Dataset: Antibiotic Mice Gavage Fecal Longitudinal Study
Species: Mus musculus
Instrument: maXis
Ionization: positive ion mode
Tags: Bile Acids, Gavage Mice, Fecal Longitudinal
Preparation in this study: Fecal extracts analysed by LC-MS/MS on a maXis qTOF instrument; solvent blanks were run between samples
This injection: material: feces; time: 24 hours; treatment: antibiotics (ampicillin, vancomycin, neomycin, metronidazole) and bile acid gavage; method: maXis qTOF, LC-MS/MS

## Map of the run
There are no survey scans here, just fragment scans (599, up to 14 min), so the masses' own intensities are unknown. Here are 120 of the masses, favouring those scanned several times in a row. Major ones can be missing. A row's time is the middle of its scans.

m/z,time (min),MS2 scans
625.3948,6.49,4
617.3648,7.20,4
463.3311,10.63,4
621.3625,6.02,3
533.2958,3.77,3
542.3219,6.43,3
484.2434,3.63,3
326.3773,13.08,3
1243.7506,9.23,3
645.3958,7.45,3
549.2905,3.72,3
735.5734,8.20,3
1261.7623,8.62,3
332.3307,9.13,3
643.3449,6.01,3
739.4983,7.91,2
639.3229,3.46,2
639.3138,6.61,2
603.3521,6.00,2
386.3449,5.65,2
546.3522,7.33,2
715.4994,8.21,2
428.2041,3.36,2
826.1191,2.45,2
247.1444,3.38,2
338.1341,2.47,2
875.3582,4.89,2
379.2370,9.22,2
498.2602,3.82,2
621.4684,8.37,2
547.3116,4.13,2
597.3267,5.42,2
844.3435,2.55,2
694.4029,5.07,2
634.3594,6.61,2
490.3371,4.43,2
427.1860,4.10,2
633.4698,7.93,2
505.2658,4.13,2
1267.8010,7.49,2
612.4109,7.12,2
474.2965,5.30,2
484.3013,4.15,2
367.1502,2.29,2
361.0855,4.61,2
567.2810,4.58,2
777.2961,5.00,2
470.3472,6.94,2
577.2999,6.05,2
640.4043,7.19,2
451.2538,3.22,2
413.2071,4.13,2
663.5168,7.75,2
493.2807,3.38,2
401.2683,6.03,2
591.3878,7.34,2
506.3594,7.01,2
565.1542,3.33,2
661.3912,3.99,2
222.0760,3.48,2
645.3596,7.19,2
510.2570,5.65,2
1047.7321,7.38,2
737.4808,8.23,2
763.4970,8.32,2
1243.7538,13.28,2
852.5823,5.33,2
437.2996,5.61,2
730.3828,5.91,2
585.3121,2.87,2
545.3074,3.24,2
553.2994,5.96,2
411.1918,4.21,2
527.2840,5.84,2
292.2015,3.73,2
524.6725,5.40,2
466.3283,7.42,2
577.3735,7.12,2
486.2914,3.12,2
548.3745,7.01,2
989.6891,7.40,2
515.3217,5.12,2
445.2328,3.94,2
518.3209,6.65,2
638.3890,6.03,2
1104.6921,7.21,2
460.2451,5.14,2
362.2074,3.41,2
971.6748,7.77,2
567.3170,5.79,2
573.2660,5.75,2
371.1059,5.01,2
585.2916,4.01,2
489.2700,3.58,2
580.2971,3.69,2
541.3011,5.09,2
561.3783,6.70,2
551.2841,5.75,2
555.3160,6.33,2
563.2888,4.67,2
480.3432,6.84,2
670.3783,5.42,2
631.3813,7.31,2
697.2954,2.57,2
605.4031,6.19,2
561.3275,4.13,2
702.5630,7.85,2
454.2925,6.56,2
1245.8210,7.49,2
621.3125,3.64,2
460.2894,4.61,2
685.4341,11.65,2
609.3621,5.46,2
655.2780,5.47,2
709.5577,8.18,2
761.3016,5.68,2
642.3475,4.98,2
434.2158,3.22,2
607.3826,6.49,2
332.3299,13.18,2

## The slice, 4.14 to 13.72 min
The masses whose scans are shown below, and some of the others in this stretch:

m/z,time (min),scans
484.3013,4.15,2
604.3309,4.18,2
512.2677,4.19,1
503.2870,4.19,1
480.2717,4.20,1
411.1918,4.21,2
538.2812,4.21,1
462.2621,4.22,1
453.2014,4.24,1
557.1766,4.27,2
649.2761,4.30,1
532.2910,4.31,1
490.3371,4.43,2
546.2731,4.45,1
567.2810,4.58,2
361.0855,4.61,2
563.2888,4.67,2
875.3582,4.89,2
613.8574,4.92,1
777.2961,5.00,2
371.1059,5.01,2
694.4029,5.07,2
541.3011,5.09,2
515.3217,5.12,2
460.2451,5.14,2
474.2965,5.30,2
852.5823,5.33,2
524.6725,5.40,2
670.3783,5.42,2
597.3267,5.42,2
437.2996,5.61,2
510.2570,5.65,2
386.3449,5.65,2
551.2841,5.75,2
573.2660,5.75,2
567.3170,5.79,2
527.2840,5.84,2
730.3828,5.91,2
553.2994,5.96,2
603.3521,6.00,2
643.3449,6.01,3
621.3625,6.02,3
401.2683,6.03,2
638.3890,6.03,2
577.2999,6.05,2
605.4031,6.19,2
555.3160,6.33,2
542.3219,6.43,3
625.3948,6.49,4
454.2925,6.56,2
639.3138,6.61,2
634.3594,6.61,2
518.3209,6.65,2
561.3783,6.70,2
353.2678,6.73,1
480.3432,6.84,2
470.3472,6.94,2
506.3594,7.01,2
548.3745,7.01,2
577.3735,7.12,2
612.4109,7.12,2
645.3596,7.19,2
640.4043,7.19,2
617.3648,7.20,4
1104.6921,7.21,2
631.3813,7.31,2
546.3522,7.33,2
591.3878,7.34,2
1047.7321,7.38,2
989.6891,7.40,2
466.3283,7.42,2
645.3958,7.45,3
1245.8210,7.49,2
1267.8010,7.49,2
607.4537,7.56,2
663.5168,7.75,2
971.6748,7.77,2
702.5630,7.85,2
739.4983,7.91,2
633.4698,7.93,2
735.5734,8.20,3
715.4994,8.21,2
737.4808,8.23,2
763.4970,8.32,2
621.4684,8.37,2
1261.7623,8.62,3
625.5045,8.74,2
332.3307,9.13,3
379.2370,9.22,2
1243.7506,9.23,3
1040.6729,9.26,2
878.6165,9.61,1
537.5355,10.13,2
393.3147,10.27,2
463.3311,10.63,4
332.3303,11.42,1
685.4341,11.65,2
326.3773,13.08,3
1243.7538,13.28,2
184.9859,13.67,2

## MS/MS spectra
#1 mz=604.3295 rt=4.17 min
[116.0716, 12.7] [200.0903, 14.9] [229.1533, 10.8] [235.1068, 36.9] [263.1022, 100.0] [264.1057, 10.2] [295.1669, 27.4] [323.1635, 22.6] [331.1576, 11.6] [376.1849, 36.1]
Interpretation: C30H46N5O8+; most likely C30H45N5O8 as [M+H]+. No structure assigned. (p = 0.77).
Peaks: 376.1849: C19H26N3O5+; 331.1576: C22H21NO2+•; 323.1635: C21H23O3+; 295.1669: C18H21N3O+•; 263.1022: C13H15N2O4+; 235.1068: C12H15N2O3+; 200.0903: C7H12N4O3+•

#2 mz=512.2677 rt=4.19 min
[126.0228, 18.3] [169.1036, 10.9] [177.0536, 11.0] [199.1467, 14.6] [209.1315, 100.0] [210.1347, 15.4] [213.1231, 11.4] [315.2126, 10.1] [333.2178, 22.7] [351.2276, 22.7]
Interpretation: C26H42NO7S+; most likely C26H41NO7S as [M+H]+. No structure assigned. (p = 0.73). Class: Steroids and steroid derivatives.
Structure candidates for C26H41NO7S [M+H]+, most likely first: CC(CCC(=O)NCCS(=O)(=O)O)C1CCC2C3C(O)CC4=CC(=O)CCC4(C)C3CC(O)C12C (in silico) (11%); other (89%)
Peaks: 315.2126: C21H31S+; 209.1315: C16H17+; 177.0536: C10H9O3+; 169.1036: C10H17S+; 126.0228: C2H8NO3S+

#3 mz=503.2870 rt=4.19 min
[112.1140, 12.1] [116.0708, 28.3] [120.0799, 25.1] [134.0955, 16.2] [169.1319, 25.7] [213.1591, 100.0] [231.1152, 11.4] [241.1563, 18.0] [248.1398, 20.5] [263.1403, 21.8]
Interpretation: Composition C26H39N4O6+; not identified further. A better scan would help confirm this. (p = 0.90).
Peaks: 263.1403: C14H19N2O3+; 248.1398: C13H18N3O2+; 241.1563: C15H19N3+•; 213.1591: C11H21N2O2+; 134.0955: C9H12N+; 120.0799: C8H10N+; 116.0708: C5H10NO2+

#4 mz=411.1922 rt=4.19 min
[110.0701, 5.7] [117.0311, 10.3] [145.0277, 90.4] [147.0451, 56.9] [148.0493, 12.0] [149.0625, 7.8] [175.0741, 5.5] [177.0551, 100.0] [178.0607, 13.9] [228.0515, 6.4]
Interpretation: C23H27N2O5+; most likely C23H26N2O5 as [M+H]+. No structure assigned. A better scan would help confirm this. (p = 0.74).
Structure candidates for C23H26N2O5 [M+H]+, most likely first: COc1cc(C=CC(=O)NCCCCNC(=O)C=Cc2ccc(O)cc2)ccc1O (12%); Coumaroyl feruloylputrescine, COc1cc(C=CC(=O)N(CCCCN)C(=O)C=Cc2ccc(O)cc2)ccc1O (4%); other (84%)
Peaks: 177.0551: C10H9O3+; 145.0277: C9H5O2+

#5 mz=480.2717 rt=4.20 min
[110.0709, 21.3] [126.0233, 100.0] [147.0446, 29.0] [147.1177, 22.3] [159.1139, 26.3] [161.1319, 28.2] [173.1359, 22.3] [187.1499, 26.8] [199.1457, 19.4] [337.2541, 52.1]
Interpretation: Small ions: 161.1319 C12H17+, 110.0709 C5H8N3+. Possible markers: 110.0709 (histidine immonium). No confident formula. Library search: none.

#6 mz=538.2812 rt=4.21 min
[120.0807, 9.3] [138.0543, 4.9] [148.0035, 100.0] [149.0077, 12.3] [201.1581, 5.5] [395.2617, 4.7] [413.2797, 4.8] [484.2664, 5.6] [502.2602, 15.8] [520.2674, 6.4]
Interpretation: C26H45NNaO7S+; most likely C26H45NO7S as [M+Na]+. No structure assigned. (p = 0.95). Class: Steroids and steroid derivatives.
Structure candidates for C26H45NO7S [M+Na]+, most likely first: taurohyocholic acid, CC(CCC(=O)NCCS(=O)(=O)O)C1CCC2C3C(O)C(O)C4CC(O)CCC4(C)C3CCC12C (7%); CC(CCC(=O)NCCS(=O)(=O)O)C1CCC2C3(O)CCC4CC(O)CCC4(C)C3CC(O)C12C (5%); Taurocholic acid, CC(CCC(=O)NCCS(=O)(=O)O)C1CCC2C3C(O)CC4CC(O)CCC4(C)C3CC(O)C12C (5%); CC(CCC(=O)NCCS(=O)(=O)O)C1CCC2C3CC(O)C4CC(O)CCC4(C)C3CC(O)C12C (4%); other (79%)
Peaks: 520.2674: C26H43NNaO6S+ loss of H2O; 395.2617: C23H39O3S+; 138.0543: C7H8NO2+; 120.0807: C8H10N+

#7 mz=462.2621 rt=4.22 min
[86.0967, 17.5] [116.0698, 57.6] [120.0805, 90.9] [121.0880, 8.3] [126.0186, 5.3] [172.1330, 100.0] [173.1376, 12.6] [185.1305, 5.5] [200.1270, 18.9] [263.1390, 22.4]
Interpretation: Tentative composition C24H36N3O6+. (p = 0.57).
Peaks: 263.1390: C14H19N2O3+; 200.1270: C10H18NO3+; 172.1330: C9H18NO2+; 126.0186: C5H4NO3+; 120.0805: C8H10N+; 116.0698: C5H10NO2+; 86.0967: C5H12N+

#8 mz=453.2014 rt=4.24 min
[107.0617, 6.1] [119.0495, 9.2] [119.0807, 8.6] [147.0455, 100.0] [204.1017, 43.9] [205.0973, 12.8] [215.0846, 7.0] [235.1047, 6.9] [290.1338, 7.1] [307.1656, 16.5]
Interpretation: Tentative composition C25H29N2O6+.

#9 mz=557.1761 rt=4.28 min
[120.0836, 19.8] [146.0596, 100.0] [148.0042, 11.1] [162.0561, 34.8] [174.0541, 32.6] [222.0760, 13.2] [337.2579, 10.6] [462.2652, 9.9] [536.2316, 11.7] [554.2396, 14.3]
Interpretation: No confident formula. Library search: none.

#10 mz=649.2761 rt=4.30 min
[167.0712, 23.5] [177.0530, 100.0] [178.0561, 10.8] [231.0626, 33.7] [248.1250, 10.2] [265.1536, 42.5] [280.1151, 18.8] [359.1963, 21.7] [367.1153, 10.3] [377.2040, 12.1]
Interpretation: Tentative composition C35H41N2O10+. A better scan would help confirm this.

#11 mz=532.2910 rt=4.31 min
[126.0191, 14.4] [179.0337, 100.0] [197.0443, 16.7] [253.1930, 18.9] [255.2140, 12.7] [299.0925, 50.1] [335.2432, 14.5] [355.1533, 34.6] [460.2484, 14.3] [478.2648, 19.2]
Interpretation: Composition C26H46NO8S+; not identified further. (p = 0.94). Class: Steroids and steroid derivatives. A better scan would help confirm this.
Structure candidates for C26H45NO8S [M+H]+, most likely first: CC(CCC(=O)NCCS(=O)(=O)O)C1CCC2(O)C3C(O)CC4CC(O)CC(O)C4(C)C3CCC12C (16%); CCC12CCC(O)CC1C(O)C(O)C1C3CCC(C(C)CCC(=O)NCCS(=O)(=O)O)C3C(O)CC12 (12%); CC(CCC(=O)NCCS(=O)(=O)O)C1CCC2C3C(O)CC4C(O)C(O)CCC4(C)C3CC(O)C12C (9%); CC(CC(O)C(=O)NCCS(=O)(=O)O)C1CC(O)C2C3C(O)CC4CC(O)CCC4(C)C3CCC12C (4%); other (59%)
Peaks: 460.2484: C23H40O7S+•; 335.2432: C17H35O6+; 255.2140: C16H31S+; 197.0443: C9H9O5+; 179.0337: C9H7O4+; 126.0191: C5H4NO3+

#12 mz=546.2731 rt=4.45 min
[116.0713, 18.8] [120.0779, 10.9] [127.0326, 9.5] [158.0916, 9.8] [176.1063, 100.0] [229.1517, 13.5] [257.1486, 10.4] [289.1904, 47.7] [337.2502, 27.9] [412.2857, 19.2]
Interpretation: Small ions: 158.0916 C6H12N3O2+, 116.0713 C5H10NO2+. No confident formula. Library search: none.

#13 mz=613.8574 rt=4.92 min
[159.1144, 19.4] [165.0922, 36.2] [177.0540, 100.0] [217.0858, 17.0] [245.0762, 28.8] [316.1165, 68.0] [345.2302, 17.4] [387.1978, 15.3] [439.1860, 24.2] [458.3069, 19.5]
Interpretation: No confident formula. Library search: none.

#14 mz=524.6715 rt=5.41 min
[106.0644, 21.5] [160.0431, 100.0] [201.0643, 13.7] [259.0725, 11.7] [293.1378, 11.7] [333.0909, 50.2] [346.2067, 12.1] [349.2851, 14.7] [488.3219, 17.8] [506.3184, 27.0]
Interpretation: Small ions: 106.0644 C7H8N+. No confident formula. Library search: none.

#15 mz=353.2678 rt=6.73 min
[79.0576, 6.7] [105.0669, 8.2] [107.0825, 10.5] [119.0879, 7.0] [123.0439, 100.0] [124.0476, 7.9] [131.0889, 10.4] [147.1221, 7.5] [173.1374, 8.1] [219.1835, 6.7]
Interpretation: Tentative composition C21H37O4+. This ion alone may not settle the call. (p = 0.79).
Peaks: 123.0439: C7H7O2+

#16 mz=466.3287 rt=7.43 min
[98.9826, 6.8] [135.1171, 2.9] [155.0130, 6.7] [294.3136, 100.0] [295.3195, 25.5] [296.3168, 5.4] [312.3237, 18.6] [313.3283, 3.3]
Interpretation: Composition C23H49NO6P+; not identified further. A better scan would help confirm this.

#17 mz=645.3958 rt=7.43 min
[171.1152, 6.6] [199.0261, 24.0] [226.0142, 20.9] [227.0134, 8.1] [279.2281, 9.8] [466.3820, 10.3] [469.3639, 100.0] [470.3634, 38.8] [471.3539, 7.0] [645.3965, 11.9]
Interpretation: Tentative composition C35H58NaO9+. (p = 0.65).
Peaks: 645.3965: precursor; 469.3639: C29H50NaO3+; 466.3820: C32H50O2+•; 279.2281: C16H32NaO2+

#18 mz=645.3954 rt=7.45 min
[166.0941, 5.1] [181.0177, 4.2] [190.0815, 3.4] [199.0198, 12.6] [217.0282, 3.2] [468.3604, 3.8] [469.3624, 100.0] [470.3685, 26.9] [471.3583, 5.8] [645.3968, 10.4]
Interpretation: Tentative composition C35H58NaO9+. A better scan would help confirm this.

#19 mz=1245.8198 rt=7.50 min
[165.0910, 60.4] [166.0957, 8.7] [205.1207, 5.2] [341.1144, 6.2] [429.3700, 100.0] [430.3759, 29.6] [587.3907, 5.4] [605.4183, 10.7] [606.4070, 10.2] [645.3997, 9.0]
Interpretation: Tentative composition C70H117O18+. This ion alone may not settle the call.

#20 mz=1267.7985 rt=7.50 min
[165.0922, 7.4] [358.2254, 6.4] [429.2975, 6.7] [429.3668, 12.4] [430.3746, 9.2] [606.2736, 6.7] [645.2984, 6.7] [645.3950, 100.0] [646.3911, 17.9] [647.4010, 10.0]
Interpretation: Tentative composition C70H116NaO18+. A better scan would help confirm this. Some main peaks are unassigned, so the spectrum may be mixed.

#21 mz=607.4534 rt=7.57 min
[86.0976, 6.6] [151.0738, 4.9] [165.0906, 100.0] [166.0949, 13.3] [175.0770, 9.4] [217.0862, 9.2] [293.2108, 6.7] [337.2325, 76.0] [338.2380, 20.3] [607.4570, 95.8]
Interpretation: Tentative composition C34H64NaO7+. A better scan would help confirm this.

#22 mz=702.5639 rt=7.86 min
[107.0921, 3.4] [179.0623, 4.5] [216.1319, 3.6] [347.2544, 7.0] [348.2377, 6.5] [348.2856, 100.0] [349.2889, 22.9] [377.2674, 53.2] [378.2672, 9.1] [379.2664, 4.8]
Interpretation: Tentative composition C43H76NO6+. A better scan would help confirm this. (p = 0.75).
Peaks: 377.2674: C23H37O4+; 348.2377: C17H34NO6+

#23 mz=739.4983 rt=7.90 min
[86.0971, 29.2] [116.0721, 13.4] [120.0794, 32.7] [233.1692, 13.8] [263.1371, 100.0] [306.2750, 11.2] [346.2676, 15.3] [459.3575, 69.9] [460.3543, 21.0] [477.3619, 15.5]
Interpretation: C42H67N4O7+; most likely C42H66N4O7 as [M+H]+. No structure assigned. (p = 0.92). Class: Carboxylic acids and derivatives. A better scan would help confirm this.
Peaks: 477.3619: C23H49N4O6+; 460.3543: C27H46N3O3+; 459.3575: C28H47N2O3+; 306.2750: C15H36N3O3+; 86.0971: C5H12N+

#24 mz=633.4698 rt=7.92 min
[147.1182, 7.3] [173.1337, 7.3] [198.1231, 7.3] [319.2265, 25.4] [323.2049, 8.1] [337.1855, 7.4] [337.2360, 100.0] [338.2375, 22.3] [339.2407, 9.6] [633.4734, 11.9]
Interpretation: Tentative composition C36H66NaO7+. (p = 0.71).
Structure candidates for C36H66O7 [M+Na]+, most likely first: CCCCCC=CCC(O)C(O)CCCCCCCC(=O)OC(CCCCCCCC(=O)O)C(O)CC=CCCCCC (in silico) (6%); CCCCCC=CCC(O)C(O)CCCCCCCC(=O)OC(CC=CCCCCC)C(O)CCCCCCCC(=O)O (in silico) (3%); CCCCCCC(O)CC=CCCCCCCC(O)C(=O)OC(CCCCCCC=CCC(O)CCCCCC)C(=O)O (in silico) (3%); other (88%)
Peaks: 633.4734: precursor; 323.2049: C15H31O7+; 319.2265: C20H31O3+

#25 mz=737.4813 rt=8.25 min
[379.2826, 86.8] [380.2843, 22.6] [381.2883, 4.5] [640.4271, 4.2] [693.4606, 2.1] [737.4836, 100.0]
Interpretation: C40H66N4NaO7+; most likely C40H66N4O7 as [M+Na]+. No structure assigned. This ion alone may not settle the call. (p = 0.89).
Peaks: 737.4836: precursor; 640.4271: C35H59N3NaO6+ loss of C5H7NO

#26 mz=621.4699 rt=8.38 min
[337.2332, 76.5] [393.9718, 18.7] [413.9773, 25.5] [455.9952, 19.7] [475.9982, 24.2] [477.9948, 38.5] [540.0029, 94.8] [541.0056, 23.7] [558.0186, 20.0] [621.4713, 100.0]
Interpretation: Tentative composition C35H66NaO7+. A better scan would help confirm this. Some main peaks are unassigned, so the spectrum may be mixed.

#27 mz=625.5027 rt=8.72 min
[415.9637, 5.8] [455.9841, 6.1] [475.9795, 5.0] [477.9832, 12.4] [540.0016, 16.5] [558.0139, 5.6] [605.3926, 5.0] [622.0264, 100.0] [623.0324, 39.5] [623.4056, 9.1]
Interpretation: Tentative composition C37H69O7+. This ion alone may not settle the call. Some main peaks are unassigned, so the spectrum may be mixed.

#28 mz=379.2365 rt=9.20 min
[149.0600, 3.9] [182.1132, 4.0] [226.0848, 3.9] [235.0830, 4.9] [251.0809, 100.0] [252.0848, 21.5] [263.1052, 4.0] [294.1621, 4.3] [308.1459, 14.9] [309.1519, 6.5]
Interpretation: [M+H]+ of C24H30N2O2; a weak lead is 1,4-bis(pentylamino)anthracene-9,10-dione, CCCCCNc1ccc(NCCCCC)c2c1C(=O)c1ccccc1C2=O or something close to it. (p = 0.51). Class: Anthracenes.
Structure candidates for C24H30N2O2 [M+H]+, most likely first: 1,4-bis(pentylamino)anthracene-9,10-dione, CCCCCNc1ccc(NCCCCC)c2c1C(=O)c1ccccc1C2=O (41%); 1,5-bis(pentylamino)anthracene-9,10-dione, CCCCCNc1cccc2c1C(=O)c1cccc(NCCCCC)c1C2=O (5%); other (54%)
Peaks: 251.0809: C15H11N2O2+

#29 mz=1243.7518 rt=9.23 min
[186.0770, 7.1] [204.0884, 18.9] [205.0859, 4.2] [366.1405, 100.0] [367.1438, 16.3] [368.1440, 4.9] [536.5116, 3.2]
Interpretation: Tentative composition C60H111N2O24+. A better scan would help confirm this. (p = 0.69).
Structure candidates for C60H110N2O24 [M+H]+, most likely first: GA1 t18:0/16:1, CCCCCCCCCC=CCCCCC(=O)NC(COC1OC(CO)C(OC2OC(CO)C(OC3OC(CO)C(O)C(OC4OC(CO)C(O)C(O)C4O)C3NC(C)=O)C(O)C2O)C(O)C1O)C(O)C(O)CCCCCCCCCCCCCC (11%); Gb4Cer t18:0/16:1, CCCCCCC=CCCCCCCCC(=O)NC(COC1OC(CO)C(OC2OC(CO)C(OC3OC(CO)C(O)C(OC4OC(CO)C(O)C(O)C4NC(C)=O)C3O)C(O)C2O)C(O)C1O)C(O)C(O)CCCCCCCCCCCCCC (7%); iGb4Cer t18:0/16:1, CCCCCCC=CCCCCCCCC(=O)NC(COC1OC(CO)C(OC2OC(CO)C(O)C(OC3OC(CO)C(O)C(OC4OC(CO)C(O)C(O)C4NC(C)=O)C3O)C2O)C(O)C1O)C(O)C(O)CCCCCCCCCCCCCC (3%); other (79%)
Peaks: 366.1405: C14H24NO10+; 205.0859: C12H13O3+; 204.0884: C11H12N2O2+•; 186.0770: C8H12NO4+

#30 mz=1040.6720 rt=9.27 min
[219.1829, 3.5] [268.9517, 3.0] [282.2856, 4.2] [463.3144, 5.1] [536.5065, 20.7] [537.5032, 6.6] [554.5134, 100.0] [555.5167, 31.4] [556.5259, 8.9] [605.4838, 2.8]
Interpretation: Tentative composition C52H98NO19+. Some main peaks are unassigned, so the spectrum may be mixed.

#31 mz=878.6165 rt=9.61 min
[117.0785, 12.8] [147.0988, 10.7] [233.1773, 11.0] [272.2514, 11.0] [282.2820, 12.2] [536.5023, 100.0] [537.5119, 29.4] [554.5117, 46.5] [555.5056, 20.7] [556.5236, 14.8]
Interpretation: Tentatively the lipid Hex2Cer 34:1;O3 (C46H87NO14, [M+H]+). A better scan would help confirm this. (p = 0.69).
Peaks: 556.5236: C38H68O2+•; 554.5117: C34H68NO4+; 536.5023: C34H66NO3+; 233.1773: C15H23NO+•

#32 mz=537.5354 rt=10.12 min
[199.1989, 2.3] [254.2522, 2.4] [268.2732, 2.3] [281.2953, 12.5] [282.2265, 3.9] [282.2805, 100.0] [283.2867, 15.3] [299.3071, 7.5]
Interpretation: [M+H]+ of C34H68N2O2; a weak lead is N-[2-(hexadecanoylamino)ethyl]hexadecanamide, CCCCCCCCCCCCCCCC(=O)NCCNC(=O)CCCCCCCCCCCCCCC or something close to it. (p = 0.68).
Peaks: 299.3071: C18H39N2O+; 282.2805: C18H36NO+; 281.2953: C18H37N2+

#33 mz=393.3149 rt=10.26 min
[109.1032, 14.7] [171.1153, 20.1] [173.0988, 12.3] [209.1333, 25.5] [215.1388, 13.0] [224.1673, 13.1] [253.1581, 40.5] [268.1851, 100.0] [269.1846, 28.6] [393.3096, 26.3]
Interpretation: Tentative composition C28H41O+. A better scan would help confirm this. Some main peaks are unassigned, so the spectrum may be mixed.

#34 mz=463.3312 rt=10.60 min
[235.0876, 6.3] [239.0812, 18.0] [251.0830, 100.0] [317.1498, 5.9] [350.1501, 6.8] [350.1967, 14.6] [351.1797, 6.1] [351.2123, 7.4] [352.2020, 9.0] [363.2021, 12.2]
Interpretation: Composition C30H43N2O2+; not identified further. A better scan would help confirm this.

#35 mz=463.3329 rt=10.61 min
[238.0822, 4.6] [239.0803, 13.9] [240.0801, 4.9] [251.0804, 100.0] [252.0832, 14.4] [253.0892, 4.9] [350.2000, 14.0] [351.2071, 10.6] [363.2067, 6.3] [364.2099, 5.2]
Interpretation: [M+H]+ of C30H42N2O2; a weak lead is 1,4-bis(octylamino)anthracene-9,10-dione, CCCCCCCCNc1ccc(NCCCCCCCC)c2c1C(=O)c1ccccc1C2=O or something close to it. (p = 0.52). Class: Anthracenes.
Structure candidates for C30H42N2O2 [M+H]+, most likely first: 1,4-bis(octylamino)anthracene-9,10-dione, CCCCCCCCNc1ccc(NCCCCCCCC)c2c1C(=O)c1ccccc1C2=O (26%); 1,4-bis(2-ethylhexylamino)anthracene-9,10-dione, CCCCC(CC)CNc1ccc(NCC(CC)CCCC)c2c1C(=O)c1ccccc1C2=O (26%); other (48%)
Peaks: 363.2067: C23H27N2O2+; 351.2071: C22H27N2O2+; 350.2000: C22H26N2O2+•; 251.0804: C15H11N2O2+; 240.0801: C18H10N+; 239.0803: C14H11N2O2+

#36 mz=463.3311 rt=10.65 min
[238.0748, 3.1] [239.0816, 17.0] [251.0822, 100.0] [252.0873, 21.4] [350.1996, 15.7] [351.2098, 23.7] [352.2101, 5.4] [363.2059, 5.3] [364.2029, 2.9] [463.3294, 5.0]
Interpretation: [M+H]+ of C30H42N2O2; a weak lead is 1,4-bis(octylamino)anthracene-9,10-dione, CCCCCCCCNc1ccc(NCCCCCCCC)c2c1C(=O)c1ccccc1C2=O or something close to it. (p = 0.52).
Structure candidates for C30H42N2O2 [M+H]+, most likely first: 1,4-bis(octylamino)anthracene-9,10-dione, CCCCCCCCNc1ccc(NCCCCCCCC)c2c1C(=O)c1ccccc1C2=O (26%); 1,4-bis(2-ethylhexylamino)anthracene-9,10-dione, CCCCC(CC)CNc1ccc(NCC(CC)CCCC)c2c1C(=O)c1ccccc1C2=O (26%); other (48%)
Peaks: 463.3294: precursor; 363.2059: C23H27N2O2+; 350.1996: C22H26N2O2+•; 251.0822: C15H11N2O2+; 239.0816: C14H11N2O2+

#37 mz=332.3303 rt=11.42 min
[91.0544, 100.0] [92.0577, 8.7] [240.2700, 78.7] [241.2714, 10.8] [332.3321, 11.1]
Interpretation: [M]+ of C23H42N; a weak lead is Benzyl-dimethyl-tetradecylammonium, CCCCCCCCCCCCCC[N+](C)(C)Cc1ccccc1 or something close to it. The call may need more than this one scan. (p = 0.54).
Peaks: 332.3321: precursor; 91.0544: C7H7+

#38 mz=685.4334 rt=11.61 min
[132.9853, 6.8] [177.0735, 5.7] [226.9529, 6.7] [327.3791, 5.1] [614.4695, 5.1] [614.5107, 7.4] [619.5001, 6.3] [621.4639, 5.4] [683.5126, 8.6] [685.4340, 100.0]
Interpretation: Tentative composition C42H63NaO4P+. This ion alone may not settle the call.

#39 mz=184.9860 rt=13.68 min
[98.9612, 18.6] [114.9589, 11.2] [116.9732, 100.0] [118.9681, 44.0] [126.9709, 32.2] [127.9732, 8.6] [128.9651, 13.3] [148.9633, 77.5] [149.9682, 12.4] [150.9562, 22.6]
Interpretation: Likely inorganic or metal-containing ion. (p = 0.80)

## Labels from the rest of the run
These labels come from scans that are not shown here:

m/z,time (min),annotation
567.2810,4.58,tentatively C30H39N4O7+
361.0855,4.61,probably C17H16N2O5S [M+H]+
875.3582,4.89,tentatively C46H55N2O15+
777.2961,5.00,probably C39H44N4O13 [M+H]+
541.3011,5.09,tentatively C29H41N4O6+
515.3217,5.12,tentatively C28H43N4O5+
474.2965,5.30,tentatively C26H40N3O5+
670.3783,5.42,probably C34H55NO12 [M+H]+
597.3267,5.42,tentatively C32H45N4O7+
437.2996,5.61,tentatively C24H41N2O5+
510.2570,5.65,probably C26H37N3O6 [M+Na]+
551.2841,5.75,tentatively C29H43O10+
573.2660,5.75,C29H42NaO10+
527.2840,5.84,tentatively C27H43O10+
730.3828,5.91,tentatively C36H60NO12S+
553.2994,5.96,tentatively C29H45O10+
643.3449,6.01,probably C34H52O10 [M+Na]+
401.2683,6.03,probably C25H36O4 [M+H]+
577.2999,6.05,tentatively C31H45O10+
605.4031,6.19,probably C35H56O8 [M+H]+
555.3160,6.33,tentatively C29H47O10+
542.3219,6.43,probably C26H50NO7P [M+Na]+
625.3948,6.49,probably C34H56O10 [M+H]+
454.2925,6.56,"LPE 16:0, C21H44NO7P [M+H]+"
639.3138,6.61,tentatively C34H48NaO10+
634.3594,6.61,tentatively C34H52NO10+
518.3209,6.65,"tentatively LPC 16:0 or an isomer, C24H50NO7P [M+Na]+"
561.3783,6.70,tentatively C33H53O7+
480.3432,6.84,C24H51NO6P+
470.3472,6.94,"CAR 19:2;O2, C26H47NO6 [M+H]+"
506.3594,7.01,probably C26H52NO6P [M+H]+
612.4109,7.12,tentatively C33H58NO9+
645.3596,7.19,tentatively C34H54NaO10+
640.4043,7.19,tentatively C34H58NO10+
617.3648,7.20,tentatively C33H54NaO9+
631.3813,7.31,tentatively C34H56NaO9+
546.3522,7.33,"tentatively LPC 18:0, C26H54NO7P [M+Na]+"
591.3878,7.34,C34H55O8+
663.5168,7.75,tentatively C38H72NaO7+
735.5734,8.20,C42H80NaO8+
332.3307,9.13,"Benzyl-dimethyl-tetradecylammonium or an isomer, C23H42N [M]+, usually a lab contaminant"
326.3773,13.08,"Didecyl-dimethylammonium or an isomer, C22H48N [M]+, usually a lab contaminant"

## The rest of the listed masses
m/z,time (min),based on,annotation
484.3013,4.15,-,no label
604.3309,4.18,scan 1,probably C30H45N5O8 [M+H]+
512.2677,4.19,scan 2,probably C26H41NO7S [M+H]+
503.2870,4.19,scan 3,probably C26H39N4O6+
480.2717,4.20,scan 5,no label
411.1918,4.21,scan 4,probably C23H26N2O5 [M+H]+
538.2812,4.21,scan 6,probably C26H45NO7S [M+Na]+
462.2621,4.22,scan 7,tentatively C24H36N3O6+
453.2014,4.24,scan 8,tentatively C25H29N2O6+
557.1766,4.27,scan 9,no label
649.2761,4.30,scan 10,tentatively C35H41N2O10+
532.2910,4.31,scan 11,probably C26H46NO8S+
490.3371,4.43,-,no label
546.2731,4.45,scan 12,no label
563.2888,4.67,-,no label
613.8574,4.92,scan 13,no label
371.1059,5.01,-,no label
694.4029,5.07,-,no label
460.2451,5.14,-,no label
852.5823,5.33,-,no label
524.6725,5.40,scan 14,no label
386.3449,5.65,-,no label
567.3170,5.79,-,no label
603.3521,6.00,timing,probably [M+H-H2O]+ of the molecule that gives 643.3449 (C34H52O10)
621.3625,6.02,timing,probably [M+H]+ of the molecule that gives 643.3449 (C34H52O10)
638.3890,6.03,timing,probably [M+NH4]+ of the molecule that gives 643.3449 (C34H52O10)
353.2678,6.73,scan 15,tentatively C21H37O4+
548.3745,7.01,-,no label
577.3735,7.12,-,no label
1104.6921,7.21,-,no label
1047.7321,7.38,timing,probably [2M+H]+ of the molecule that gives 546.3522 (tentatively LPC 18:0)
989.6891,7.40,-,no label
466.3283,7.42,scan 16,probably C23H49NO6P+
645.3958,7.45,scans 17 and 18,tentatively C35H58NaO9+
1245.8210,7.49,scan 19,tentatively C70H117O18+
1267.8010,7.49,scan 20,tentatively C70H116NaO18+ (the spectrum may be mixed)
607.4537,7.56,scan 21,tentatively C34H64NaO7+
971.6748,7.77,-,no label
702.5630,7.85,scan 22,tentatively C43H76NO6+
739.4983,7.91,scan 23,probably C42H66N4O7 [M+H]+
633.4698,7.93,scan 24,tentatively C36H66NaO7+
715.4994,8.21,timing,probably [M+H]+ of the molecule that gives 737.4808 (C40H66N4O7)
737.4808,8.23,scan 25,probably C40H66N4O7 [M+Na]+
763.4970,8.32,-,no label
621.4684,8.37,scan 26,tentatively C35H66NaO7+ (the spectrum may be mixed)
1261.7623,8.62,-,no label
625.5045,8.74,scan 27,tentatively C37H69O7+ (the spectrum may be mixed)
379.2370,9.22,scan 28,"tentatively 1,4-bis(pentylamino)anthracene-9,10-dione or an isomer, C24H30N2O2 [M+H]+, usually a lab contaminant"
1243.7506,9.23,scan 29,tentatively C60H111N2O24+
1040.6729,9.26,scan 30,tentatively C52H98NO19+ (the spectrum may be mixed)
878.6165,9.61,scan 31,"tentatively Hex2Cer 34:1;O3, C46H87NO14 [M+H]+"
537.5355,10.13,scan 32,"tentatively N-[2-(hexadecanoylamino)ethyl]hexadecanamide or an isomer, C34H68N2O2 [M+H]+, usually a lab contaminant"
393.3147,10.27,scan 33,tentatively C28H41O+ (the spectrum may be mixed)
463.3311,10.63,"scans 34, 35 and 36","tentatively 1,4-bis(octylamino)anthracene-9,10-dione or an isomer, C30H42N2O2 [M+H]+, usually a lab contaminant"
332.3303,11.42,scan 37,"tentatively Benzyl-dimethyl-tetradecylammonium or an isomer, C23H42N [M]+, usually a lab contaminant"
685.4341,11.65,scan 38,tentatively C42H63NaO4P+
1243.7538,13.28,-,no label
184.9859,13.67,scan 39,probably an inorganic or metal-containing ion

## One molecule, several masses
- At 6.01 min, 4 masses probably come from one molecule, C34H52O10: 643.3449 [M+Na]+, 621.3625 [M+H]+, 638.3890 [M+NH4]+ and 603.3521 [M+H-H2O]+.
- At 7.33 min, 2 masses probably come from one molecule, tentatively LPC 18:0 (C26H54NO7P): 546.3522 [M+Na]+ and 1047.7321 [2M+H]+.
- At 8.23 min, 2 masses probably come from one molecule, C40H66N4O7: 737.4808 [M+Na]+ and 715.4994 [M+H]+.